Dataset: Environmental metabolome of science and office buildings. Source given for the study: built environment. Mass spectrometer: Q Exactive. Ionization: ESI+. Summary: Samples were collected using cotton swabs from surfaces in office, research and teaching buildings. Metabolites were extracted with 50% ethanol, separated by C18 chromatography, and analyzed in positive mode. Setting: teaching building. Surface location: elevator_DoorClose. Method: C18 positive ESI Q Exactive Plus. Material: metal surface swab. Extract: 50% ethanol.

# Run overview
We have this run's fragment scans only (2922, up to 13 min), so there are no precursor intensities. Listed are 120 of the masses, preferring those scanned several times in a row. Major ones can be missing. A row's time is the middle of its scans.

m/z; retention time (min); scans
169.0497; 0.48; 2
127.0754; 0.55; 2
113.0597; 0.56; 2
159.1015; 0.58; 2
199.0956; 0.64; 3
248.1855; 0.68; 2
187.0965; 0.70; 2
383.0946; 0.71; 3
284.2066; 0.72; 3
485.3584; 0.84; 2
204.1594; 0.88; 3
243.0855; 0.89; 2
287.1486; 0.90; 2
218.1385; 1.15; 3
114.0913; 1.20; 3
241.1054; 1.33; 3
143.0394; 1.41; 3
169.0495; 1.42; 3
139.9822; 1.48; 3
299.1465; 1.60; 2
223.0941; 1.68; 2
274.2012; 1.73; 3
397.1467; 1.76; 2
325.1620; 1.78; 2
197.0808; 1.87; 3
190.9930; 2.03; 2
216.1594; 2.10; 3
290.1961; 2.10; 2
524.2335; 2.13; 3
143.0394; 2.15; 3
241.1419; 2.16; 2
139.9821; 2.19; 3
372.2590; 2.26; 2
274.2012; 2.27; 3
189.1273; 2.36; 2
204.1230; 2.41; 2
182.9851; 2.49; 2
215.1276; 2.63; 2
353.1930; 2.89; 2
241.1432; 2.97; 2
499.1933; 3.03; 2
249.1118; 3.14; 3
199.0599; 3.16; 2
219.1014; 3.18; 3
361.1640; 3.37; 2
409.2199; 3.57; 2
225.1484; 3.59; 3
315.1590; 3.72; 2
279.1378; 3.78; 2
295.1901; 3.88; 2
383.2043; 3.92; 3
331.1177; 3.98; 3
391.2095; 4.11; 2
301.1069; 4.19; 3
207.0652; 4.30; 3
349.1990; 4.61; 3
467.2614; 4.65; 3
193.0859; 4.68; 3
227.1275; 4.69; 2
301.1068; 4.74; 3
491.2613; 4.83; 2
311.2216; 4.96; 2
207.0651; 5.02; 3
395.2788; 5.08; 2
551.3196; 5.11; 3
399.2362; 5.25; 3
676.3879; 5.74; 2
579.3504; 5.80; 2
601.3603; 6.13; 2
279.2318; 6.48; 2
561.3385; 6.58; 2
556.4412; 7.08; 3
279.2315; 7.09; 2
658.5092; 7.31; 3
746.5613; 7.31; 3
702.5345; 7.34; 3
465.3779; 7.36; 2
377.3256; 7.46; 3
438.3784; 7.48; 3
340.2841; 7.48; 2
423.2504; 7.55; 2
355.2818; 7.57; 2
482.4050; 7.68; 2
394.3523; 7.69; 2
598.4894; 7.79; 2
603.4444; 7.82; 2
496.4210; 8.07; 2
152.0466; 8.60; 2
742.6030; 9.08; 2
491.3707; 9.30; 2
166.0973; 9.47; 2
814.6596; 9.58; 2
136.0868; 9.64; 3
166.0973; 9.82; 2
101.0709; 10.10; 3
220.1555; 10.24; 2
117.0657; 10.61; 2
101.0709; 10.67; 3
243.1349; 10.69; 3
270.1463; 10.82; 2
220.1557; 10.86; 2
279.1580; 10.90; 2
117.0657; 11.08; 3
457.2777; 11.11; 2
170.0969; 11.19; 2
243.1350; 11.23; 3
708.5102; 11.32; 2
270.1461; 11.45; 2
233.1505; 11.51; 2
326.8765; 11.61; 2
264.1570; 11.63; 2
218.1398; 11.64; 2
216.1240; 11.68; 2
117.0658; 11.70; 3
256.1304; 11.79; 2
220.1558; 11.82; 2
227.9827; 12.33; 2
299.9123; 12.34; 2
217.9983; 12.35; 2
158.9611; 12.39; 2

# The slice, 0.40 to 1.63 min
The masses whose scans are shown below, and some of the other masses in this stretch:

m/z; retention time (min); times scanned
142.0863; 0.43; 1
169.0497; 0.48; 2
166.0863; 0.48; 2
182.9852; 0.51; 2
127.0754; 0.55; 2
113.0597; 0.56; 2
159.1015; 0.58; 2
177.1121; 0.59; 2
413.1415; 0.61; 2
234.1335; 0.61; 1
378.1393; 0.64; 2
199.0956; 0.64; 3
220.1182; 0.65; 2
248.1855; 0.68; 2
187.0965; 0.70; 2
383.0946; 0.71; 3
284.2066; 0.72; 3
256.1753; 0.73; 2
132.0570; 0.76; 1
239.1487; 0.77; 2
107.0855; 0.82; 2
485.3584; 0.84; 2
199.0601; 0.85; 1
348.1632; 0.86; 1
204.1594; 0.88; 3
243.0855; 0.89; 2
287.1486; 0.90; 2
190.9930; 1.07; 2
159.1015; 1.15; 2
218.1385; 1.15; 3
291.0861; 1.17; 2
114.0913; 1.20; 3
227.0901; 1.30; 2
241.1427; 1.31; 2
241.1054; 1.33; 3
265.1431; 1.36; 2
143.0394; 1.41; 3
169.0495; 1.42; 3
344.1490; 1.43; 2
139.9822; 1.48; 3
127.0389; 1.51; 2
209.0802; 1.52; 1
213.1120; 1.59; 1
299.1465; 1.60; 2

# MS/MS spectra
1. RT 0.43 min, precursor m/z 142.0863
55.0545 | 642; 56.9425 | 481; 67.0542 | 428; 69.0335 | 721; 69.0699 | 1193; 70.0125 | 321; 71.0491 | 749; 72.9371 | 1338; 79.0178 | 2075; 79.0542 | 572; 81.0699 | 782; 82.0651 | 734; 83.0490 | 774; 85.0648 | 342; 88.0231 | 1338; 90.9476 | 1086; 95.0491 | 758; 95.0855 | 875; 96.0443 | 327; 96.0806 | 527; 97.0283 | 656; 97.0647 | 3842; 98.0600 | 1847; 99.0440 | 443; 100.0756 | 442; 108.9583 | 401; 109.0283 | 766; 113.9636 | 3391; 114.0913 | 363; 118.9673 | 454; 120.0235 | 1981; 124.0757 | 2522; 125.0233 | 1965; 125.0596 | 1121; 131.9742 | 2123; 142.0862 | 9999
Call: Ion C7H12NO2+, likely [M+H]+ of C7H11NO2; structure open.
Peaks: 142.0862 precursor; 125.0596 C7H9O2+ (NH3 lost); 124.0757 C7H10NO+ (H2O lost); 114.0913 C6H12NO+ (CO lost); 100.0756 C5H10NO+ (C2H2O lost); 99.0440 C5H7O2+ (C2H5N lost); 98.0600 C5H8NO+ (C2H4O lost); 97.0647 C6H9O+ (CH3NO lost); 97.0283 C5H5O2+ (C2H7N lost); 96.0806 C6H10N+ (CH2O2 lost); 96.0443 C5H6NO+ (C2H6O lost); 95.0491 C6H7O+ (CH5NO lost); 85.0648 C5H9O+ (C2H3NO lost); 83.0490 C5H7O+ (C2H5NO lost); 82.0651 C5H8N+ (C2H4O2 lost); 81.0699 C6H9+ (CH3NO2 lost); 79.0542 C6H7+ (CH5NO2 lost); 79.0178 C5H3O+; 71.0491 C4H7O+ (C3H5NO lost); 69.0699 C5H9+ (C2H3NO2 lost); 69.0335 C4H5O+ (C3H7NO lost); 67.0542 C5H7+ (C2H5NO2 lost); 55.0545 C4H7+ (C3H5NO2 lost)

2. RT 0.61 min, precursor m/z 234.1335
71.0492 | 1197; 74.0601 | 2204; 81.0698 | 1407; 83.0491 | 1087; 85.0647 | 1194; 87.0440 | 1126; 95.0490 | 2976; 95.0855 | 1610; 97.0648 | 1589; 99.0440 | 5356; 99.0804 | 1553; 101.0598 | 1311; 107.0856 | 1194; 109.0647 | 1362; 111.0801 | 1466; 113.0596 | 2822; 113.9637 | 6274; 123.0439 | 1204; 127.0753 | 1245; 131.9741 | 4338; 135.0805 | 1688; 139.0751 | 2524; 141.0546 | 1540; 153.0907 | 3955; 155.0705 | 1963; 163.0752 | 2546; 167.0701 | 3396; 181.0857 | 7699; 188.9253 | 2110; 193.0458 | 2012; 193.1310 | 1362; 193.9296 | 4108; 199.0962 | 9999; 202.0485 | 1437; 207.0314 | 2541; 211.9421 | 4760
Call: Composition C10H20NO5+; not identified further.
Peaks: 199.0962 C10H15O4+ (H2O + NH3 lost); 181.0857 C10H13O3+ (2 H2O + NH3 lost); 167.0701 C9H11O3+; 163.0752 C10H11O2+; 155.0705 C8H11O3+; 153.0907 C9H13O2+; 141.0546 C7H9O3+; 139.0751 C8H11O2+; 135.0805 C9H11O+; 127.0753 C7H11O2+ (C3H9NO3 lost); 123.0439 C7H7O2+; 113.0596 C6H9O2+ (C4H11NO3 lost); 111.0801 C7H11O+ (C3H9NO4 lost); 109.0647 C7H9O+; 107.0856 C8H11+; 101.0598 C5H9O2+ (C5H11NO3 lost); 99.0804 C6H11O+ (C4H9NO4 lost); 99.0440 C5H7O2+ (C5H13NO3 lost); 97.0648 C6H9O+ (C4H11NO4 lost); 95.0855 C7H11+ (C3H9NO5 lost); 95.0490 C6H7O+; 87.0440 C4H7O2+ (C6H13NO3 lost); 85.0647 C5H9O+ (C5H11NO4 lost); 83.0491 C5H7O+ (C5H13NO4 lost); 81.0698 C6H9+ (C4H11NO5 lost); 71.0492 C4H7O+ (C6H13NO4 lost)

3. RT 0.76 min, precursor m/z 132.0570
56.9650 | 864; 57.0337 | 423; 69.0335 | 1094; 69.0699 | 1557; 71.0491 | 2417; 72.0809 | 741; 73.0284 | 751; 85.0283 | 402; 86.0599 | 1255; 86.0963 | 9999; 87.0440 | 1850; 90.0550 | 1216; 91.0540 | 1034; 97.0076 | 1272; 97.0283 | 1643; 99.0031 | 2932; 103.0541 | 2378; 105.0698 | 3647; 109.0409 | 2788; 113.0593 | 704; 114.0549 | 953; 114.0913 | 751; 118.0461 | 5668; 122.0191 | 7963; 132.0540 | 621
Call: By mass alone: 103.0541 C8H7+, 91.0540 C7H7+, 72.0809 C4H10N+, 69.0699 C5H9+.

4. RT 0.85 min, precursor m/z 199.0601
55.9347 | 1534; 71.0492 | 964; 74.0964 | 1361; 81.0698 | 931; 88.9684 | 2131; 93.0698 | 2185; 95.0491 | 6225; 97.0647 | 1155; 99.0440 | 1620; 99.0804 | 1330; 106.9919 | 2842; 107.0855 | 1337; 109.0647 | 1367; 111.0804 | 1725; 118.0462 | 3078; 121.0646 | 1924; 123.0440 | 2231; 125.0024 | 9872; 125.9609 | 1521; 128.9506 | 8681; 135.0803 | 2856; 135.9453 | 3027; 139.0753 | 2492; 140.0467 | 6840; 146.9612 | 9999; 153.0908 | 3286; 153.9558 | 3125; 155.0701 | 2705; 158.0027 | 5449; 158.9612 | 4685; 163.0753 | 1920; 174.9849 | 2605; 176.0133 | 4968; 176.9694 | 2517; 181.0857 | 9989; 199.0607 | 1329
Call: Ion C9H11O5+, likely [M+H]+ of C9H10O5; structure open. Much of the strong signal is not assigned to this ion.

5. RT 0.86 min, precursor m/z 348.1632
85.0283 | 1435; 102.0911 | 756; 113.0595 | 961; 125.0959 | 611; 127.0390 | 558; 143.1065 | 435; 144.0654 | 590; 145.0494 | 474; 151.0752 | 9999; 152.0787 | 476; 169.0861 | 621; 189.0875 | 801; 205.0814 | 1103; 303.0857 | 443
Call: Ion C15H26NO8+, likely [M+NH4]+ of C15H22O8; structure open.
Peaks: 169.0861 C9H13O3+ (C6H13NO5 lost); 151.0752 C9H11O2+ (C6H15NO6 lost); 145.0494 C6H9O4+; 143.1065 C8H15O2+; 127.0390 C6H7O3+; 125.0959 C8H13O+; 113.0595 C6H9O2+; 85.0283 C4H5O2+

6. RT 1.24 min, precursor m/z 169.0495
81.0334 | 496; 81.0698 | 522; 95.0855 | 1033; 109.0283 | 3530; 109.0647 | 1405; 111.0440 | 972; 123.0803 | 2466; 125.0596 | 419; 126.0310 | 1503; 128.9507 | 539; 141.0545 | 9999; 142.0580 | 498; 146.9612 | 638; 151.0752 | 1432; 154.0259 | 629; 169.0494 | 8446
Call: Composition C8H9O4+; not identified further.
Peaks: 169.0494 precursor; 141.0545 C7H9O3+ (CO lost); 126.0310 C6H6O3+•; 125.0596 C7H9O2+ (CO2 lost); 111.0440 C6H7O2+ (C2H2O2 lost); 109.0283 C6H5O2+ (C2H4O2 lost); 81.0698 C6H9+ (C2O4 lost); 81.0334 C5H5O+ (C3H4O3 lost)

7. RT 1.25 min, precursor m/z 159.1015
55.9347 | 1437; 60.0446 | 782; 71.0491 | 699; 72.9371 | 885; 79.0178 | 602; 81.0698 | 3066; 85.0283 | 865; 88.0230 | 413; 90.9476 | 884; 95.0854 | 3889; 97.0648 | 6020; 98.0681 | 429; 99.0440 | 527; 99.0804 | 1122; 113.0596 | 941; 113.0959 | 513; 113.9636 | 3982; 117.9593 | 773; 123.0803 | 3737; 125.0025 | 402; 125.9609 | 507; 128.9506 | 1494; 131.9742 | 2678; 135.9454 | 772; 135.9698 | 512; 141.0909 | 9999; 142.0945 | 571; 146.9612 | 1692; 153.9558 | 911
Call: Ion C8H15O3+, likely [M+H]+ of C8H14O3; structure open.
Peaks: 141.0909 C8H13O2+ (H2O lost); 123.0803 C8H11O+ (2 H2O lost); 113.0959 C7H13O+ (CH2O2 lost); 113.0596 C6H9O2+ (C2H6O lost); 99.0804 C6H11O+ (C2H4O2 lost); 99.0440 C5H7O2+ (C3H8O lost); 97.0648 C6H9O+ (C2H6O2 lost); 95.0854 C7H11+ (CH2O2 + H2O lost); 85.0283 C4H5O2+ (C4H10O lost); 81.0698 C6H9+ (C2H6O3 lost); 79.0178 C5H3O+; 71.0491 C4H7O+ (C4H8O2 lost)

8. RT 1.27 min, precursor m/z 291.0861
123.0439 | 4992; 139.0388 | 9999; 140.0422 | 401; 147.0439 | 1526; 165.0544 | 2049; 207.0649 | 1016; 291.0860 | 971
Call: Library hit: epicatechin; C15H14O6; [M+H]+; Oc1cc(O)c2c(c1)OC(c1ccc(O)c(O)c1)C(O)C2. The isomer 3`,4,4`,5,7-Pentahydroxyflavan (Oc1cc(O)c2c(c1)OC(c1ccc(O)c(O)c1)CC2O) fits about as well.
Peaks: 291.0860 precursor; 207.0649 C11H11O4+ (C4H4O2 lost); 165.0544 C9H9O3+ (C6H6O3 lost); 147.0439 C9H7O2+ (C6H8O4 lost); 139.0388 C7H7O3+ (C8H8O3 lost); 123.0439 C7H7O2+ (C8H8O4 lost)

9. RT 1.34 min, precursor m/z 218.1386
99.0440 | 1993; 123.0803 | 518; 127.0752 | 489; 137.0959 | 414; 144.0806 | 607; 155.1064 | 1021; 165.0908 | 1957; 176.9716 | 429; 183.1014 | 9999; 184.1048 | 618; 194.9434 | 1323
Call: Ion C10H20NO4+, likely [M+NH4]+ of C10H16O4; structure open.
Peaks: 183.1014 C10H15O3+ (H2O + NH3 lost); 165.0908 C10H13O2+ (2 H2O + NH3 lost); 155.1064 C9H15O2+ (CH5NO2 lost); 137.0959 C9H13O+; 127.0752 C7H11O2+ (C3H9NO2 lost); 123.0803 C8H11O+; 99.0440 C5H7O2+ (C5H13NO2 lost)

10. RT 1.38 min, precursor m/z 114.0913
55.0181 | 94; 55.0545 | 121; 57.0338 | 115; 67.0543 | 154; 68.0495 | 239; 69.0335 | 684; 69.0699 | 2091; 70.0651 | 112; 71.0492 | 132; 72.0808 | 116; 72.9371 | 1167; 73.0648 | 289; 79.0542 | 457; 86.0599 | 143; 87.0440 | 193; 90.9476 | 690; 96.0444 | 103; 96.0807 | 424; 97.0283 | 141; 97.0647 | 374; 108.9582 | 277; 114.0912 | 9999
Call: Composition C6H12NO+; not identified further.
Peaks: 114.0912 precursor; 97.0647 C6H9O+ (NH3 lost); 96.0807 C6H10N+ (H2O lost); 86.0599 C4H8NO+ (C2H4 lost); 79.0542 C6H7+ (H2O + NH3 lost); 73.0648 C4H9O+ (C2H3N lost); 72.0808 C4H10N+ (C2H2O lost); 71.0492 C4H7O+ (C2H5N lost); 70.0651 C4H8N+ (C2H4O lost); 69.0699 C5H9+ (CH3NO lost); 69.0335 C4H5O+ (C2H7N lost); 68.0495 C4H6N+ (C2H6O lost); 67.0543 C5H7+ (CH5NO lost); 57.0338 C3H5O+ (C3H7N lost); 55.0545 C4H7+ (C2H5NO lost); 55.0181 C3H3O+ (C3H9N lost)

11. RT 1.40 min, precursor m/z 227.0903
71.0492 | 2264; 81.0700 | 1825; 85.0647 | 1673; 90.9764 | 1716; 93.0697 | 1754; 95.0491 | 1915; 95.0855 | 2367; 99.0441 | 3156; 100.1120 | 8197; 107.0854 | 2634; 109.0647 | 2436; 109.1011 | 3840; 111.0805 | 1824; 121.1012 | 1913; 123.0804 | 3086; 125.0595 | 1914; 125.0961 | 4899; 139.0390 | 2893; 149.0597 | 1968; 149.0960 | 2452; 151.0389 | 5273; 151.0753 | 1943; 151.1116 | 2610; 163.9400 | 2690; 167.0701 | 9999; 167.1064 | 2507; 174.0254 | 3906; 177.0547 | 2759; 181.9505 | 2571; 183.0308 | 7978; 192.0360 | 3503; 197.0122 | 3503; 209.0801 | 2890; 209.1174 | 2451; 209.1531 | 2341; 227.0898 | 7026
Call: Ion C11H15O5+, likely [M+H]+ of C11H14O5; structure open.
Peaks: 227.0898 precursor; 209.0801 C11H13O4+ (H2O lost); 177.0547 C10H9O3+; 167.0701 C9H11O3+ (C2H4O2 lost); 151.0753 C9H11O2+ (C2H4O3 lost); 151.0389 C8H7O3+ (C3H8O2 lost); 149.0960 C10H13O+ (CH2O4 lost); 149.0597 C9H9O2+ (C2H6O3 lost); 139.0390 C7H7O3+ (C4H8O2 lost); 125.0961 C8H13O+ (C3H2O4 lost); 125.0595 C7H9O2+ (C4H6O3 lost); 123.0804 C8H11O+ (C3H4O4 lost); 121.1012 C9H13+ (C2H2O5 lost); 111.0805 C7H11O+ (C4H4O4 lost); 109.1011 C8H13+ (C3H2O5 lost); 109.0647 C7H9O+ (C4H6O4 lost); 107.0854 C8H11+ (C3H4O5 lost); 99.0441 C5H7O2+ (C6H8O3 lost); 95.0855 C7H11+ (C4H4O5 lost); 95.0491 C6H7O+ (C5H8O4 lost); 93.0697 C7H9+ (C4H6O5 lost); 85.0647 C5H9O+ (C6H6O4 lost); 81.0700 C6H9+ (C5H6O5 lost); 71.0492 C4H7O+ (C7H8O4 lost)

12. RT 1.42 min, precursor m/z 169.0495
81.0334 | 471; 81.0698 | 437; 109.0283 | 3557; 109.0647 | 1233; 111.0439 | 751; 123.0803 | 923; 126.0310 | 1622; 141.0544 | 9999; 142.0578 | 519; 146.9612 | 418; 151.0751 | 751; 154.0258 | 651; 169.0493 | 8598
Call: Composition C8H9O4+; not identified further.
Peaks: 169.0493 precursor; 141.0544 C7H9O3+ (CO lost); 126.0310 C6H6O3+•; 111.0439 C6H7O2+ (C2H2O2 lost); 109.0283 C6H5O2+ (C2H4O2 lost); 81.0698 C6H9+ (C2O4 lost); 81.0334 C5H5O+ (C3H4O3 lost)

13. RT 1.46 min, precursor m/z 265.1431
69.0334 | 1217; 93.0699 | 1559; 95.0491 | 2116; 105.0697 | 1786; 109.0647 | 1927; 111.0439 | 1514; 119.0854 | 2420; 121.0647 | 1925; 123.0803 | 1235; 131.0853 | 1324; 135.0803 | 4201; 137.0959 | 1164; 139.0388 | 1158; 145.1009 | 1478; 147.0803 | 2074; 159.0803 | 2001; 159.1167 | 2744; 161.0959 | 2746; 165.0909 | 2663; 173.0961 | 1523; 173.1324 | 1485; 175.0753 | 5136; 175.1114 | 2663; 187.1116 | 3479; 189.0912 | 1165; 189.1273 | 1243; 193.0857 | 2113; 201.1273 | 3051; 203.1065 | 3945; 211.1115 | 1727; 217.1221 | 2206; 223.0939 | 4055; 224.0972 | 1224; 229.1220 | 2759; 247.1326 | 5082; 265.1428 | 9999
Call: Composition C15H21O4+; not identified further.
Peaks: 265.1428 precursor; 247.1326 C15H19O3+ (H2O lost); 229.1220 C15H17O2+ (2 H2O lost); 217.1221 C14H17O2+ (CH4O2 lost); 211.1115 C15H15O+ (3 H2O lost); 203.1065 C13H15O2+ (C2H6O2 lost); 201.1273 C14H17O+ (CH2O2 + H2O lost); 193.0857 C11H13O3+ (C4H8O lost); 189.1273 C13H17O+ (C2H4O3 lost); 189.0912 C12H13O2+ (C3H8O2 lost); 187.1116 C13H15O+ (C2H6O3 lost); 175.1114 C12H15O+ (C3H6O3 lost); 175.0753 C11H11O2+ (C4H10O2 lost); 173.1324 C13H17+ (C2H4O4 lost); 173.0961 C12H13O+ (C3H8O3 lost); 165.0909 C10H13O2+ (C5H8O2 lost); 161.0959 C11H13O+ (C4H8O3 lost); 159.1167 C12H15+ (C3H6O4 lost); 159.0803 C11H11O+ (C4H10O3 lost); 147.0803 C10H11O+ (C5H10O3 lost); 145.1009 C11H13+ (C4H8O4 lost); 139.0388 C7H7O3+ (C8H14O lost); 137.0959 C9H13O+ (C6H8O3 lost); 135.0803 C9H11O+ (C6H10O3 lost); 131.0853 C10H11+ (C5H10O4 lost); 123.0803 C8H11O+ (C7H10O3 lost); 121.0647 C8H9O+ (C7H12O3 lost); 119.0854 C9H11+ (C6H10O4 lost); 111.0439 C6H7O2+ (C9H14O2 lost); 109.0647 C7H9O+ (C8H12O3 lost); 105.0697 C8H9+ (C7H12O4 lost); 95.0491 C6H7O+ (C9H14O3 lost); 93.0699 C7H9+ (C8H12O4 lost); 69.0334 C4H5O+ (C11H16O3 lost)

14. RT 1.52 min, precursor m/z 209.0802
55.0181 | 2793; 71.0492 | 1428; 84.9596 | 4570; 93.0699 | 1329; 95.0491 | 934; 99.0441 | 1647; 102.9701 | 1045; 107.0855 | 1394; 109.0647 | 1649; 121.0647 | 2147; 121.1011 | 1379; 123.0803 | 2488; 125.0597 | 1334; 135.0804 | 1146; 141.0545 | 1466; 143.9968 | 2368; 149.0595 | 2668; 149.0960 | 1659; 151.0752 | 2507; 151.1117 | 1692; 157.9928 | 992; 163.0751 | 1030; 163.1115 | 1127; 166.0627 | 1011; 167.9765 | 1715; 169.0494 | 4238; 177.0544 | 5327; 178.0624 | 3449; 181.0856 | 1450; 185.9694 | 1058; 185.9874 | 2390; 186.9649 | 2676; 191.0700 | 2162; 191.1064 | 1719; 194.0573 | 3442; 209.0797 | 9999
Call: Composition C11H13O4+; not identified further.
Peaks: 209.0797 precursor; 194.0573 C10H10O4+•; 191.0700 C11H11O3+ (H2O lost); 181.0856 C10H13O3+ (CO lost); 178.0624 C10H10O3+•; 177.0544 C10H9O3+ (CH4O lost); 169.0494 C8H9O4+ (C3H4 lost); 166.0627 C9H10O3+•; 163.0751 C10H11O2+ (CH2O2 lost); 151.0752 C9H11O2+ (C2H2O2 lost); 149.0595 C9H9O2+ (C2H4O2 lost); 141.0545 C7H9O3+ (C4H4O lost); 135.0804 C9H11O+ (C2H2O3 lost); 125.0597 C7H9O2+ (C4H4O2 lost); 123.0803 C8H11O+ (C3H2O3 lost); 121.1011 C9H13+ (C2O4 lost); 121.0647 C8H9O+ (C3H4O3 lost); 109.0647 C7H9O+ (C4H4O3 lost); 107.0855 C8H11+ (C3H2O4 lost); 99.0441 C5H7O2+ (C6H6O2 lost); 95.0491 C6H7O+ (C5H6O3 lost); 93.0699 C7H9+ (C4H4O4 lost); 71.0492 C4H7O+ (C7H6O3 lost); 55.0181 C3H3O+ (C8H10O3 lost)

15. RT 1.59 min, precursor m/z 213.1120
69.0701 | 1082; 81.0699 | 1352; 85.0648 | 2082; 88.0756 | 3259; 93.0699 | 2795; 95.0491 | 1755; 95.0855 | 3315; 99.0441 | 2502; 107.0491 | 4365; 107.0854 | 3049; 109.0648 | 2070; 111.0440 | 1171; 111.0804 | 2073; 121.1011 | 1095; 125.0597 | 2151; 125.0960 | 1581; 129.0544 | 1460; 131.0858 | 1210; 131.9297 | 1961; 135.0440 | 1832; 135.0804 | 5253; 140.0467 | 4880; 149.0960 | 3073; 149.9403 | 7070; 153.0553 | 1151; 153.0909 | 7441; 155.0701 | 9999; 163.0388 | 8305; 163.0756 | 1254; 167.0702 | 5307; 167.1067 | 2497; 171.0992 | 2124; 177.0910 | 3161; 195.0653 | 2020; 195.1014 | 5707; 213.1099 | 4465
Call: Ion C11H17O4+, likely [M+H]+ of C11H16O4; structure open.
Peaks: 213.1099 precursor; 195.1014 C11H15O3+ (H2O lost); 177.0910 C11H13O2+ (2 H2O lost); 167.1067 C10H15O2+ (CH2O2 lost); 167.0702 C9H11O3+ (C2H6O lost); 163.0756 C10H11O2+; 155.0701 C8H11O3+ (C3H6O lost); 153.0909 C9H13O2+ (C2H4O2 lost); 153.0553 C8H9O3+ (C3H8O lost); 149.0960 C10H13O+ (CH2O2 + H2O lost); 140.0467 C7H8O3+•; 135.0804 C9H11O+ (C2H6O3 lost); 135.0440 C8H7O2+; 131.0858 C10H11+; 129.0544 C6H9O3+ (C5H8O lost); 125.0960 C8H13O+ (C3H4O3 lost); 125.0597 C7H9O2+ (C4H8O2 lost); 121.1011 C9H13+ (C2H4O4 lost); 111.0804 C7H11O+ (C4H6O3 lost); 111.0440 C6H7O2+ (C5H10O2 lost); 109.0648 C7H9O+ (C4H8O3 lost); 107.0854 C8H11+ (C3H6O4 lost); 107.0491 C7H7O+ (C4H10O3 lost); 99.0441 C5H7O2+ (C6H10O2 lost); 95.0855 C7H11+ (C4H6O4 lost); 95.0491 C6H7O+ (C5H10O3 lost); 93.0699 C7H9+ (C4H8O4 lost); 85.0648 C5H9O+ (C6H8O3 lost); 81.0699 C6H9+ (C5H8O4 lost); 69.0701 C5H9+ (C6H8O4 lost)

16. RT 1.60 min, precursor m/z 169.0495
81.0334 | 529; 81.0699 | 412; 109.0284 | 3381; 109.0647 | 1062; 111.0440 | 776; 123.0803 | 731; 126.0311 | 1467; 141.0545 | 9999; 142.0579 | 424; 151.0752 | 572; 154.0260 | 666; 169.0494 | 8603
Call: Composition C8H9O4+; not identified further.
Peaks: 169.0494 precursor; 141.0545 C7H9O3+ (CO lost); 126.0311 C6H6O3+•; 111.0440 C6H7O2+ (C2H2O2 lost); 109.0284 C6H5O2+ (C2H4O2 lost); 81.0699 C6H9+ (C2O4 lost); 81.0334 C5H5O+ (C3H4O3 lost)

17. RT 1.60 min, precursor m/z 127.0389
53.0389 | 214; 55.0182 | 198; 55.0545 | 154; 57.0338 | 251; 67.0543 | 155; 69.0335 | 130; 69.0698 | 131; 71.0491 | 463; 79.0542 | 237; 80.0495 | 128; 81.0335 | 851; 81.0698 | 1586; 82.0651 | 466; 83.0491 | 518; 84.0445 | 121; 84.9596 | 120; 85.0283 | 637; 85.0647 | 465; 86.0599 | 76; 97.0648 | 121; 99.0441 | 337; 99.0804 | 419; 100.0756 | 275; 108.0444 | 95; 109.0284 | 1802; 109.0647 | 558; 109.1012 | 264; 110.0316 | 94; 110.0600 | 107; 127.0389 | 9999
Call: Composition C6H7O3+; not identified further.
Peaks: 127.0389 precursor; 109.0284 C6H5O2+ (H2O lost); 99.0441 C5H7O2+ (CO lost); 85.0283 C4H5O2+ (C2H2O lost); 83.0491 C5H7O+ (CO2 lost); 81.0335 C5H5O+ (CH2O2 lost); 71.0491 C4H7O+ (C2O2 lost); 69.0335 C4H5O+ (C2H2O2 lost); 57.0338 C3H5O+ (C3H2O2 lost); 55.0545 C4H7+ (C2O3 lost); 55.0182 C3H3O+ (C3H4O2 lost); 53.0389 C4H5+ (C2H2O3 lost)

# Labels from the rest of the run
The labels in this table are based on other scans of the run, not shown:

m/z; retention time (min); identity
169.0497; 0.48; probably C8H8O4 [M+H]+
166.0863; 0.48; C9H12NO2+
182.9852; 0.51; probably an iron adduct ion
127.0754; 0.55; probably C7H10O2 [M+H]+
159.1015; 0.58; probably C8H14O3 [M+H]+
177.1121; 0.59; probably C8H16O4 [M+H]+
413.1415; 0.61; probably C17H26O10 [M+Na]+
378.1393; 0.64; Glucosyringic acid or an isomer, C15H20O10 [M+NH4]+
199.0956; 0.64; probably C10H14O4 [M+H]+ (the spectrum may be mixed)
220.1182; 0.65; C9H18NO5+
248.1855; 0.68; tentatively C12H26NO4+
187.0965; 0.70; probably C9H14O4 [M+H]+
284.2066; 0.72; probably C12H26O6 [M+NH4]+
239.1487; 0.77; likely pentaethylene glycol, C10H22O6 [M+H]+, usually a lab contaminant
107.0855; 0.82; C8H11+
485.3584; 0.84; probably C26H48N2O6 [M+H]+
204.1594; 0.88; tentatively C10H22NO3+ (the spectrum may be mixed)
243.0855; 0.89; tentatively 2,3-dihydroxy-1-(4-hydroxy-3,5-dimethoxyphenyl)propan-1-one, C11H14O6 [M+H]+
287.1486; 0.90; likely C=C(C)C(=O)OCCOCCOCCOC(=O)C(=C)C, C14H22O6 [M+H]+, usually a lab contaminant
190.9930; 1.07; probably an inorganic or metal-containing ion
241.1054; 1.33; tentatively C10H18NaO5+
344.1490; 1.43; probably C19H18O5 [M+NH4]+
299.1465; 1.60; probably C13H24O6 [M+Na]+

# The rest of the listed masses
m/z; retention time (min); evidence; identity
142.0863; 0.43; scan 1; probably C7H11NO2 [M+H]+
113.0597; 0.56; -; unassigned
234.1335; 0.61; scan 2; C10H20NO5+
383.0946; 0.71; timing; probably [M+Na]+ of the molecule that gives 378.1393 (Glucosyringic acid or an isomer)
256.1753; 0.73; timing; probably [M+NH4]+ of the molecule that gives 239.1487 (likely pentaethylene glycol), usually a lab contaminant
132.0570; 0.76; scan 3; unassigned
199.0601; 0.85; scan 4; probably C9H10O5 [M+H]+ (the spectrum may be mixed)
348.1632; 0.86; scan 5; probably C15H22O8 [M+NH4]+
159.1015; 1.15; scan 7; probably C8H14O3 [M+H]+
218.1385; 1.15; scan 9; probably C10H16O4 [M+NH4]+
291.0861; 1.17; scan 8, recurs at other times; putatively epicatechin or an isomer, C15H14O6 [M+H]+ (perhaps background, or a peak's tail)
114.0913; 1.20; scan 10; C6H12NO+
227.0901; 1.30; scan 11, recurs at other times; probably C11H14O5 [M+H]+ (perhaps background, or a peak's tail)
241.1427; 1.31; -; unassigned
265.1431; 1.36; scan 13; C15H21O4+
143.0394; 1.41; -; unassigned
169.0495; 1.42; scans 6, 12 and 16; C8H9O4+
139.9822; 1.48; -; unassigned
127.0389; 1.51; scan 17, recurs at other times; C6H7O3+ (perhaps background, or a peak's tail)
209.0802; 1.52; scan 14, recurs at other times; C11H13O4+ (perhaps background, or a peak's tail)
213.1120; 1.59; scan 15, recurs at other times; probably C11H16O4 [M+H]+ (perhaps background, or a peak's tail)

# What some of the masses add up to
- At 0.64 min, 2 masses probably come from one molecule, Glucosyringic acid or an isomer (C15H20O10): 378.1393 [M+NH4]+ and 383.0946 [M+Na]+.
- At 0.77 min, 2 masses probably come from one molecule, likely pentaethylene glycol (C10H22O6), usually a lab contaminant: 239.1487 [M+H]+ and 256.1753 [M+NH4]+.